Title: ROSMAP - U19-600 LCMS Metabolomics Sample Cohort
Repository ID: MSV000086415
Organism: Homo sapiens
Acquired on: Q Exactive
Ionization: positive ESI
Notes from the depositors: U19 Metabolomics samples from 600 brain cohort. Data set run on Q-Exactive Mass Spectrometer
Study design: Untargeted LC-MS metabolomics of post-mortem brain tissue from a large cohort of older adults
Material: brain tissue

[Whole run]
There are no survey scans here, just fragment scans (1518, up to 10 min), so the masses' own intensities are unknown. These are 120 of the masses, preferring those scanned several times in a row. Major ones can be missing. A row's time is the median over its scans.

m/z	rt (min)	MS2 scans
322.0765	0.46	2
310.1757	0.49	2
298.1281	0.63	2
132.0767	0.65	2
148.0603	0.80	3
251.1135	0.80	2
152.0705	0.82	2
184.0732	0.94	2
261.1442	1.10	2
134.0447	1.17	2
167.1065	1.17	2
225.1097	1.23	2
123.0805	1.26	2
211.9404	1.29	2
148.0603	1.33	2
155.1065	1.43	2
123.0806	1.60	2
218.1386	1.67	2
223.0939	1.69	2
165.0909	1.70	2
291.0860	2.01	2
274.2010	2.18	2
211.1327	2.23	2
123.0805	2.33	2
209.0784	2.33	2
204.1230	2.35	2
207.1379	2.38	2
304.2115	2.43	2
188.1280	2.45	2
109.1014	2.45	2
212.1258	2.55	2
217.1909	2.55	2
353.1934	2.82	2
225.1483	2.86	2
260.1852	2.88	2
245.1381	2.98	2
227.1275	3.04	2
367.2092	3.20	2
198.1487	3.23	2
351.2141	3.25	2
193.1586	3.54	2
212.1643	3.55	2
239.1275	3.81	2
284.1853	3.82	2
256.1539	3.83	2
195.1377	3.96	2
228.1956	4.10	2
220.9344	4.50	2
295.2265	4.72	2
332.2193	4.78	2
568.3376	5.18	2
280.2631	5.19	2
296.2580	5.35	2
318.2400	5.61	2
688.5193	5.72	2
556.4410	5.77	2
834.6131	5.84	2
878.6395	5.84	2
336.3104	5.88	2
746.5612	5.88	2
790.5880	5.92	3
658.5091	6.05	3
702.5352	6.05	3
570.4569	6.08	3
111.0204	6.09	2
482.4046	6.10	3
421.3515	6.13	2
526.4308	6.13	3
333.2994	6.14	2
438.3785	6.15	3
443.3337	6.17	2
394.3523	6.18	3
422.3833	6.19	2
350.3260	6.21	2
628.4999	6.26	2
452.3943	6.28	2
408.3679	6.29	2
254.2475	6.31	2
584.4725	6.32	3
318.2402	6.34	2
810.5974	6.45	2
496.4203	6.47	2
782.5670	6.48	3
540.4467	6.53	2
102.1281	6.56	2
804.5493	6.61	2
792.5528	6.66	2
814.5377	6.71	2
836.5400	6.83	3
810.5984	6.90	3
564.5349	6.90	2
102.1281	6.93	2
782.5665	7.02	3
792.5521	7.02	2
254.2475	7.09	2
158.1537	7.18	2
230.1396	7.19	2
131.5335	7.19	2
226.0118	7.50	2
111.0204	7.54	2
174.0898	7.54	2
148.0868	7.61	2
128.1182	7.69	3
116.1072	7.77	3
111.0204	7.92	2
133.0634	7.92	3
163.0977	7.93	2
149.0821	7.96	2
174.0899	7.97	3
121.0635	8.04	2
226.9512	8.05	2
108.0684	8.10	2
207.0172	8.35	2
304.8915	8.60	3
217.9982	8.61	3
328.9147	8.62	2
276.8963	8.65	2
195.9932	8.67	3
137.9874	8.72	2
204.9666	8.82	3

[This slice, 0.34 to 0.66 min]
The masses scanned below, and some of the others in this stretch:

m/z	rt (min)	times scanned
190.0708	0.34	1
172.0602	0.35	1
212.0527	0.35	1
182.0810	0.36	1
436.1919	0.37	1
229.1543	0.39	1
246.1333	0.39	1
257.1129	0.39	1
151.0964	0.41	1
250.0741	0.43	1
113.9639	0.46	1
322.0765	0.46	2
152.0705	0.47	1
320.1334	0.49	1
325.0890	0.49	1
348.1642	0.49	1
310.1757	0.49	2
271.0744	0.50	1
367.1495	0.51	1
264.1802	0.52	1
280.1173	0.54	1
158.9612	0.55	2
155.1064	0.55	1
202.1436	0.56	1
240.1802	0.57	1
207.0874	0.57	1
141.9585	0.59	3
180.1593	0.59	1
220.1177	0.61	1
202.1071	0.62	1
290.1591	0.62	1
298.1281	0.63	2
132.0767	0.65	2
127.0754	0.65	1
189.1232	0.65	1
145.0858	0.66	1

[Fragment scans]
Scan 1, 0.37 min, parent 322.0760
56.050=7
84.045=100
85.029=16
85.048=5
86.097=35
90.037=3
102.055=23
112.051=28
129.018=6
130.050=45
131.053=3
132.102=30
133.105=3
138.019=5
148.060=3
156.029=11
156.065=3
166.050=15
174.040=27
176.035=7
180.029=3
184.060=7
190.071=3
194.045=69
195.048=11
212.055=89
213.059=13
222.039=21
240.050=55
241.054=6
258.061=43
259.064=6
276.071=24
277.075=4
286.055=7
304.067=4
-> Ion C11H16NO10+, likely [M+H]+ of C11H15NO10; structure open. Class: Carboxylic acids and derivatives.
Peak formulas, by exact mass: 56.050: C3H6N+; 84.045: C4H6NO+; 85.029: C4H5O2+; 86.097: C5H12N+; 102.055: C4H8NO2+; 129.018: C5H5O4+; 130.050: C5H8NO3+; 138.019: C6H4NO3+; 156.029: C6H6NO4+; 166.050: C8H8NO3+; 174.040: C6H8NO5+; 176.035: C9H6NO3+; 184.060: C8H10NO4+; 194.045: C9H8NO4+; 212.055: C9H10NO5+; 222.039: C10H8NO5+; 240.050: C10H10NO6+; 258.061: C10H12NO7+ loss of CH2O2 + H2O; 276.071: C10H14NO8+ loss of CH2O2; 304.067: C11H14NO9+ loss of H2O

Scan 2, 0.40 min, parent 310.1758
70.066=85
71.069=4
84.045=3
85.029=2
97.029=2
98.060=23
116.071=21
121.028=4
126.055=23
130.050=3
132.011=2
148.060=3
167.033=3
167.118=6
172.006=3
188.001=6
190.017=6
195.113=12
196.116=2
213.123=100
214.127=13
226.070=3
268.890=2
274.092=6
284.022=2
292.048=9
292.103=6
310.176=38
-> [M+H]+ of C15H23N3O4; probably Pro-Pro-Pro, O=C(O)C1CCCN1C(=O)C1CCCN1C(=O)C1CCCN1 or a near isomer. Class: Polypeptides.
Peak formulas, by exact mass: 70.066: C4H8N+; 98.060: C5H8NO+; 116.071: C5H10NO2+; 126.055: C6H8NO2+; 167.118: C9H15N2O+; 195.113: C10H15N2O2+; 213.123: C10H17N2O3+ loss of C5H7NO; 310.176: C15H24N3O4+ precursor

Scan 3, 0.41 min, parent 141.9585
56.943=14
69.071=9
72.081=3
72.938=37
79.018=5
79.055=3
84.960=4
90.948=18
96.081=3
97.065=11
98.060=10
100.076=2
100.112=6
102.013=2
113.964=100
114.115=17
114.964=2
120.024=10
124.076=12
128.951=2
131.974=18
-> Likely inorganic or metal-containing ion.

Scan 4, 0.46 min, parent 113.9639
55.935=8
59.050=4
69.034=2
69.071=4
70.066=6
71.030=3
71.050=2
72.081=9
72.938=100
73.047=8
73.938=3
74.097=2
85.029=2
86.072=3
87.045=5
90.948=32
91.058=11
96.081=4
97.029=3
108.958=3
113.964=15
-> Likely iron adduct ion: FeC2H4NO+.

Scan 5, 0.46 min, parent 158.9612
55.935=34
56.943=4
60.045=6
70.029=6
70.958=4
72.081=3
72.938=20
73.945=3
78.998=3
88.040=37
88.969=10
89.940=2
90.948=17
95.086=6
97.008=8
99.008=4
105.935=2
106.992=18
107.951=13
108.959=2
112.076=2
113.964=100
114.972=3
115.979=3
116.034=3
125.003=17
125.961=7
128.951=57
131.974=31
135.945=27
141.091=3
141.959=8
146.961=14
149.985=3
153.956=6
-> Likely inorganic or metal-containing ion.

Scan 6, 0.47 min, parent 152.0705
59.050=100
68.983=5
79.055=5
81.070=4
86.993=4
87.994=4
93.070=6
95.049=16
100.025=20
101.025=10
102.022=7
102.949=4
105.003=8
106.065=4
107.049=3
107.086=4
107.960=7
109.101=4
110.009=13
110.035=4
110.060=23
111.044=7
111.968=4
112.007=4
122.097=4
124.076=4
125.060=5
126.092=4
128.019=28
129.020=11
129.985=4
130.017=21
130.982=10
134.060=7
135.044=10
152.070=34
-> Composition C8H10NO2+; not identified further. May be an in-source fragment.
Peak formulas, by exact mass: 59.050: C3H7O+ loss of C5H3NO; 79.055: C6H7+ loss of C2H3NO2; 81.070: C6H9+ loss of C2HNO2; 93.070: C7H9+ loss of CHNO2; 95.049: C6H7O+ loss of C2H3NO; 110.060: C6H8NO+ loss of C2H2O; 111.044: C6H7O2+ loss of C2H3N; 125.060: C7H9O2+ loss of HCN; 134.060: C8H8NO+ loss of H2O; 135.044: C8H7O2+ loss of NH3; 152.070: C8H10NO2+ precursor

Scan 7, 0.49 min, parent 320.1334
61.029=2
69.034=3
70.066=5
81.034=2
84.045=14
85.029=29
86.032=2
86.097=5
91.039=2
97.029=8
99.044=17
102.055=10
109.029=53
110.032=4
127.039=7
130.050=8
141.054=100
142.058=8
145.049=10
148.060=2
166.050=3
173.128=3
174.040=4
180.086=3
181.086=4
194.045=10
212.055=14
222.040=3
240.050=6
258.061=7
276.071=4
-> Ion C13H22NO8+, likely [M+NH4]+ of C13H18O8; structure open. Class: Organooxygen compounds.
Candidates for C13H18O8 [M+NH4]+, with the chance of each: COc1cc(O)cc(OC2OC(CO)C(O)C(O)C2O)c1 0.07; Methoxybenzenediol + O-Hex, COc1cc(O)ccc1OC1OC(CO)C(O)C(O)C1O 0.05; Tachioside, COc1cc(OC2OC(CO)C(O)C(O)C2O)ccc1O 0.05; other 0.83
Peak formulas, by exact mass: 85.029: C4H5O2+; 97.029: C5H5O2+; 99.044: C5H7O2+; 109.029: C6H5O2+; 127.039: C6H7O3+; 141.054: C7H9O3+; 145.049: C6H9O4+; 174.040: C6H8NO5+; 181.086: C10H13O3+; 240.050: C10H10NO6+; 258.061: C10H12NO7+; 276.071: C10H14NO8+ loss of C3H8

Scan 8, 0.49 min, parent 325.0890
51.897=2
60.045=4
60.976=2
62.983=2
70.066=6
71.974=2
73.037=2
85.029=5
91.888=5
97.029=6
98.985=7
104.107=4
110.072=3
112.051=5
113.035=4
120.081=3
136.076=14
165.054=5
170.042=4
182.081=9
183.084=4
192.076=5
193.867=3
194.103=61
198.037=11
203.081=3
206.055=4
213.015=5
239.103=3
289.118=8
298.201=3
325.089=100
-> Appears at about the same time as scan 7, and together they fit one molecule, C13H18O8, as [M+NH4]+ there and [M+Na]+ here. From this scan alone: Fragments with one fitting formula: 136.076 C8H10NO+, 120.081 C8H10N+, 113.035 C4H5N2O2+, 112.051 C4H6N3O+, 104.107 C5H14NO+, 97.029 C5H5O2+, 85.029 C4H5O2+. No confident formula. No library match.

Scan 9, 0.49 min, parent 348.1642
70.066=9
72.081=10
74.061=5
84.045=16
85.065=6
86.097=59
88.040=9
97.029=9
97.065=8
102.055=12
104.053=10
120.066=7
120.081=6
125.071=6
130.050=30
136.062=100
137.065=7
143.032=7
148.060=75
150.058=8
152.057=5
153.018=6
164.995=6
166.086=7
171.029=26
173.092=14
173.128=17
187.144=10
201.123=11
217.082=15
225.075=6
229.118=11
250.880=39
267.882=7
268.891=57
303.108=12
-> Losses from the precursor: C2H7N to 303.108. Fragments with one fitting formula: 136.062 C5H6N5+, 130.050 C5H8NO3+, 125.071 C6H9N2O+, 120.081 C8H10N+, 120.066 C4H10NO3+, 102.055 C4H8NO2+, 97.065 C6H9O+, 97.029 C5H5O2+, 88.040 C3H6NO2+, 86.097 C5H12N+, 85.065 C5H9O+, 84.045 C4H6NO+, 74.061 C3H8NO+, 72.081 C4H10N+, 70.066 C4H8N+. No confident formula. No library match.

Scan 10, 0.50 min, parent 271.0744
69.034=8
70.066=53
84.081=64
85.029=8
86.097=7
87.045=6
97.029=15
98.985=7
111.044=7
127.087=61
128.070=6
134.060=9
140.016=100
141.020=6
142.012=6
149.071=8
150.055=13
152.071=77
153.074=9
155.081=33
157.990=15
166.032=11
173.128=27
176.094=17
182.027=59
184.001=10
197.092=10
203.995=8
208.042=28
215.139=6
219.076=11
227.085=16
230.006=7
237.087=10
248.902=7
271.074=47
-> Ion C11H15N2O4S+, likely [M+H]+ of C11H14N2O4S; structure open. Class: Carboxylic acids and derivatives.
Candidates for C11H14N2O4S [M+H]+, with the chance of each: 3-(Cystein-S-yl)paracetamol, CC(=O)Nc1ccc(O)c(SCC(N)C(=O)O)c1 0.43; other 0.57
Peak formulas, by exact mass: 69.034: C4H5O+; 70.066: C4H8N+; 84.081: C5H10N+; 85.029: C4H5O2+; 86.097: C5H12N+; 87.045: C4H7O2+; 97.029: C5H5O2+; 111.044: C6H7O2+; 127.087: C6H11N2O+; 128.070: C6H10NO2+; 134.060: C8H8NO+; 140.016: C6H6NOS+; 149.071: C8H9N2O+; 150.055: C8H8NO2+; 152.071: C8H10NO2+; 155.081: C7H11N2O2+; 166.032: C8H8NOS+; 176.094: C10H12N2O+•; 182.027: C8H8NO2S+ loss of C3H7NO2; 197.092: C9H13N2O3+ loss of C2H2OS; 208.042: C10H10NO2S+ loss of CH5NO2; 219.076: C11H11N2O3+; 227.085: C10H15N2O2S+ loss of CO2; 237.087: C11H13N2O4+ loss of H2S; 271.074: C11H15N2O4S+ precursor

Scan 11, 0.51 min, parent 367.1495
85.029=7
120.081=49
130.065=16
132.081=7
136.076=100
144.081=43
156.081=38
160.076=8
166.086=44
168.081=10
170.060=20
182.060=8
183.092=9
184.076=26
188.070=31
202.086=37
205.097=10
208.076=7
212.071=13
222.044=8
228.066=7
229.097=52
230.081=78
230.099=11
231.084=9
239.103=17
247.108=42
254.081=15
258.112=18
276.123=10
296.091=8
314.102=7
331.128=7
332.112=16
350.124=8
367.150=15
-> Ion C17H23N2O7+, likely [M+H]+ of C17H22N2O7; structure open.
Candidates for C17H22N2O7 [M+H]+, with the chance of each: Tryptophan 2-C-mannoside, NC(Cc1c(C2OC(CO)C(O)C(O)C2O)[nH]c2ccccc12)C(=O)O 0.28; 1-beta-D-Glucopyranosyl-L-tryptophan, NC(Cc1cn(C2OC(CO)C(O)C(O)C2O)c2ccccc12)C(=O)O 0.07; other 0.65
Peak formulas, by exact mass: 85.029: C4H5O2+; 120.081: C8H10N+; 130.065: C9H8N+; 132.081: C9H10N+; 136.076: C8H10NO+; 144.081: C10H10N+; 156.081: C11H10N+; 160.076: C10H10NO+; 166.086: C9H12NO2+; 168.081: C12H10N+; 170.060: C11H8NO+; 182.060: C12H8NO+; 183.092: C12H11N2+; 184.076: C12H10NO+; 188.070: C11H10NO2+; 202.086: C12H12NO2+; 205.097: C11H13N2O2+; 208.076: C14H10NO+; 229.097: C13H13N2O2+; 230.081: C13H12NO3+; 239.103: C11H15N2O4+; 247.108: C13H15N2O3+; 254.081: C15H12NO3+; 258.112: C15H16NO3+; 276.123: C15H18NO4+ loss of C2H5NO3; 350.124: C17H20NO7+ loss of NH3; 367.150: C17H23N2O7+ precursor

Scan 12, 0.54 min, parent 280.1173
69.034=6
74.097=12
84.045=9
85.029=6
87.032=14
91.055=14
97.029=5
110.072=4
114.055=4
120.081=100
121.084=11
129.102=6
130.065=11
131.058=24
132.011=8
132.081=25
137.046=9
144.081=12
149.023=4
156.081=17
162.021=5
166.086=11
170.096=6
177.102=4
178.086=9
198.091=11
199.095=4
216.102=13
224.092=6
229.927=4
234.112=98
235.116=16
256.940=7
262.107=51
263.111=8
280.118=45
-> Composition C14H18NO5+; not identified further. Class: Carboxylic acids and derivatives.
Candidates for C14H19NO6 [M+H-H2O]+, with the chance of each: O=C(O)C(Cc1ccccc1)NCC(=O)C(O)C(O)CO 0.27; O=C(O)C(Cc1ccccc1)NCC1(O)OCC(O)C1O 0.11; other 0.62
Peak formulas, by exact mass: 69.034: C4H5O+; 74.097: C4H12N+; 84.045: C4H6NO+; 85.029: C4H5O2+; 91.055: C7H7+; 97.029: C5H5O2+; 114.055: C5H8NO2+; 120.081: C8H10N+; 130.065: C9H8N+; 132.081: C9H10N+; 144.081: C10H10N+; 149.023: C8H5O3+; 156.081: C11H10N+; 166.086: C9H12NO2+; 170.096: C12H12N+; 178.086: C10H12NO2+; 198.091: C13H12NO+; 216.102: C13H14NO2+ loss of CH2O2 + H2O; 224.092: C11H14NO4+ loss of C3H4O; 234.112: C13H16NO3+ loss of CH2O2; 280.118: C14H18NO5+ precursor

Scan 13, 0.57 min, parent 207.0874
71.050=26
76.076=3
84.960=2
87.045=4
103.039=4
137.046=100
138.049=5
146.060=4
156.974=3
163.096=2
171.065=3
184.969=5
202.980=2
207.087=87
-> Ion C9H11N4O2+, likely [M+H]+ of C9H10N4O2; structure open. Class: Imidazopyrimidines.
Candidates for C9H10N4O2 [M+H]+, with the chance of each: CC(=O)CCn1cnc2c(=O)[nH]cnc21 (in silico) 0.13; CC(=O)CCn1cnc2nc[nH]c(=O)c21 (in silico) 0.07; 9-(oxolan-2-yl)-1H-purin-6-one, O=c1[nH]cnc2c1ncn2C1CCCO1 0.04; other 0.76
Peak formulas, by exact mass: 71.050: C4H7O+; 137.046: C5H5N4O+ loss of C4H6O; 207.087: C9H11N4O2+ precursor

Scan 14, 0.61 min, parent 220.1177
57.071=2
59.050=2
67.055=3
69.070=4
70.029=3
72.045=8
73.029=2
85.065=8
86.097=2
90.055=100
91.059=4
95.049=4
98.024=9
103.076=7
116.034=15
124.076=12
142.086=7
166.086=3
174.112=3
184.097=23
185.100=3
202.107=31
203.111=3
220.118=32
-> Putatively pantothenic acid (C9H17NO5, [M+H]+): CC(C)(CO)C(O)C(=O)NCCC(=O)O. Class: Organic oxygen compounds > Organooxygen compounds.
Peak formulas, by exact mass: 57.071: C4H9+; 59.050: C3H7O+; 67.055: C5H7+; 69.070: C5H9+; 70.029: C3H4NO+; 72.045: C3H6NO+; 73.029: C3H5O2+; 85.065: C5H9O+; 86.097: C5H12N+; 90.055: C3H8NO2+; 95.049: C6H7O+; 98.024: C4H4NO2+; 103.076: C5H11O2+; 116.034: C4H6NO3+; 124.076: C7H10NO+; 142.086: C7H12NO2+ loss of C2H6O3; 166.086: C9H12NO2+ loss of 3 H2O; 174.112: C8H16NO3+ loss of CH2O2; 184.097: C9H14NO3+ loss of 2 H2O; 202.107: C9H16NO4+ loss of H2O; 220.118: C9H18NO5+ precursor

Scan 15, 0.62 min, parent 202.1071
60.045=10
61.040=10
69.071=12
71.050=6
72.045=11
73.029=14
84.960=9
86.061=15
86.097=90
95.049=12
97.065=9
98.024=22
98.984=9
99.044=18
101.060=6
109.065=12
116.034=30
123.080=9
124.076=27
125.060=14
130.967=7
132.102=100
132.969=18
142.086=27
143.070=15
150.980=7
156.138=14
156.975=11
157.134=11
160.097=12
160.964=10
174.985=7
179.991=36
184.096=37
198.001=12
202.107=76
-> Comes out with scan 14, and the two masses fit one molecule, C9H17NO5, as [M+H]+ there and [M+H-H2O]+ here. That would make the ion C9H16NO4+.
Peak formulas, by exact mass: 60.045: C2H6NO+; 69.071: C5H9+; 71.050: C4H7O+; 72.045: C3H6NO+; 73.029: C3H5O2+; 86.061: C4H8NO+; 86.097: C5H12N+; 95.049: C6H7O+; 97.065: C6H9O+; 98.024: C4H4NO2+; 99.044: C5H7O2+; 101.060: C5H9O2+; 109.065: C7H9O+ loss of C2H7NO3; 116.034: C4H6NO3+ loss of C5H10O; 123.080: C8H11O+ loss of CH5NO3; 124.076: C7H10NO+ loss of C2H6O3; 125.060: C7H9O2+ loss of C2H7NO2; 132.102: C6H14NO2+ loss of C3H2O2; 142.086: C7H12NO2+ loss of C2H4O2; 143.070: C7H11O3+ loss of C2H5NO; 160.097: C7H14NO3+ loss of C2H2O; 184.096: C9H14NO3+ loss of H2O; 202.107: C9H16NO4+ precursor

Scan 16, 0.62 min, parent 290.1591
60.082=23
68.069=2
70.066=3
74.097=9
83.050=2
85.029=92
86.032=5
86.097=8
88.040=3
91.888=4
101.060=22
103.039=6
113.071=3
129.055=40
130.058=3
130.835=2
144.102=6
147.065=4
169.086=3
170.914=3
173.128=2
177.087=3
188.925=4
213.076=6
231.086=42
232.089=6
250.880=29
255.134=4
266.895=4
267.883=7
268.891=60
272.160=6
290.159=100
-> acylcarnitine; CAR 6:1;O2; C13H23NO6; [M+H]+. The places of the oxygens and of any double bond are not determined.
Peak formulas, by exact mass: 60.082: C3H10N+; 74.097: C4H12N+; 85.029: C4H5O2+; 86.097: C5H12N+; 101.060: C5H9O2+; 103.039: C4H7O3+; 129.055: C6H9O3+; 144.102: C7H14NO2+; 147.065: C6H11O4+; 213.076: C10H13O5+; 231.086: C10H15O6+ loss of C3H9N; 290.159: C13H24NO6+ precursor

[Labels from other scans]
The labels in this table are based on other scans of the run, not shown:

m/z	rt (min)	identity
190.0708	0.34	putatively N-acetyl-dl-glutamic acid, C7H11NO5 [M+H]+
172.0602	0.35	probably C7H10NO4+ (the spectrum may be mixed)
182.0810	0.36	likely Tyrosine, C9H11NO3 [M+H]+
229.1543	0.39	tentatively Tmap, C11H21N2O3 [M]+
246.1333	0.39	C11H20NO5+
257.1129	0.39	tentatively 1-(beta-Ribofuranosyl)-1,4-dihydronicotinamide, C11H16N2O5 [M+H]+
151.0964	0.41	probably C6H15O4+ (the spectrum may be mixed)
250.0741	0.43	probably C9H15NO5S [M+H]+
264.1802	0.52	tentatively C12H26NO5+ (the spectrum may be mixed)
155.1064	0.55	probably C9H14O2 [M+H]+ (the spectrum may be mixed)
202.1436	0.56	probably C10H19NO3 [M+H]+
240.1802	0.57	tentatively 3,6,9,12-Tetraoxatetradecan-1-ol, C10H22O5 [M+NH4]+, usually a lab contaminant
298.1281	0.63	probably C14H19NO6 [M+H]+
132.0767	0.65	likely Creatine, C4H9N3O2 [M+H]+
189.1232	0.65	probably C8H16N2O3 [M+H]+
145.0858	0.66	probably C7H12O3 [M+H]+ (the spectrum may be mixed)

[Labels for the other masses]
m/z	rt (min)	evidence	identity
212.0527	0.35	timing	probably [M+Na]+ of the molecule that gives 190.0708 (putatively N-acetyl-dl-glutamic acid)
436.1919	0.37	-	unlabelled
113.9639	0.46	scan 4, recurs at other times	probably an iron adduct ion (perhaps background, or a peak's tail)
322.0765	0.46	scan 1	probably C11H15NO10 [M+H]+
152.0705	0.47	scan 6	C8H10NO2+
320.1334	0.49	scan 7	probably C13H18O8 [M+NH4]+
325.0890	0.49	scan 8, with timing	probably [M+Na]+ of the molecule that gives 320.1334 (C13H18O8)
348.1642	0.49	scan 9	unlabelled
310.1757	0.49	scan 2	likely Pro-Pro-Pro or an isomer, C15H23N3O4 [M+H]+
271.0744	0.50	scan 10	probably C11H14N2O4S [M+H]+
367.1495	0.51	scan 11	probably C17H22N2O7 [M+H]+
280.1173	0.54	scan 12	C14H18NO5+
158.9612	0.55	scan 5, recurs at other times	probably an inorganic or metal-containing ion (perhaps background, or a peak's tail)
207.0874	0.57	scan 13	probably C9H10N4O2 [M+H]+
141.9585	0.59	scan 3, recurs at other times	probably an inorganic or metal-containing ion (perhaps background, or a peak's tail)
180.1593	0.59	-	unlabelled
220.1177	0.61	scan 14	putatively pantothenic acid, C9H17NO5 [M+H]+
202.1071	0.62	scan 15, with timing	probably [M+H-H2O]+ of the molecule that gives 220.1177 (putatively pantothenic acid)
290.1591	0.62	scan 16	CAR 6:1;O2, C13H23NO6 [M+H]+
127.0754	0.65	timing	probably [M+H-H2O]+ of the molecule that gives 145.0858 (C7H12O3)

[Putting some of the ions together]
- At 0.34 min, 2 masses probably come from one molecule, putatively N-acetyl-dl-glutamic acid (C7H11NO5): 190.0708 [M+H]+ and 212.0527 [M+Na]+.
- At 0.49 min, 2 masses probably come from one molecule, C13H18O8: 320.1334 [M+NH4]+ and 325.0890 [M+Na]+.
- At 0.61 min, 2 masses probably come from one molecule, putatively pantothenic acid (C9H17NO5): 220.1177 [M+H]+ and 202.1071 [M+H-H2O]+.
- At 0.66 min, 2 masses probably come from one molecule, C7H12O3: 145.0858 [M+H]+ and 127.0754 [M+H-H2O]+.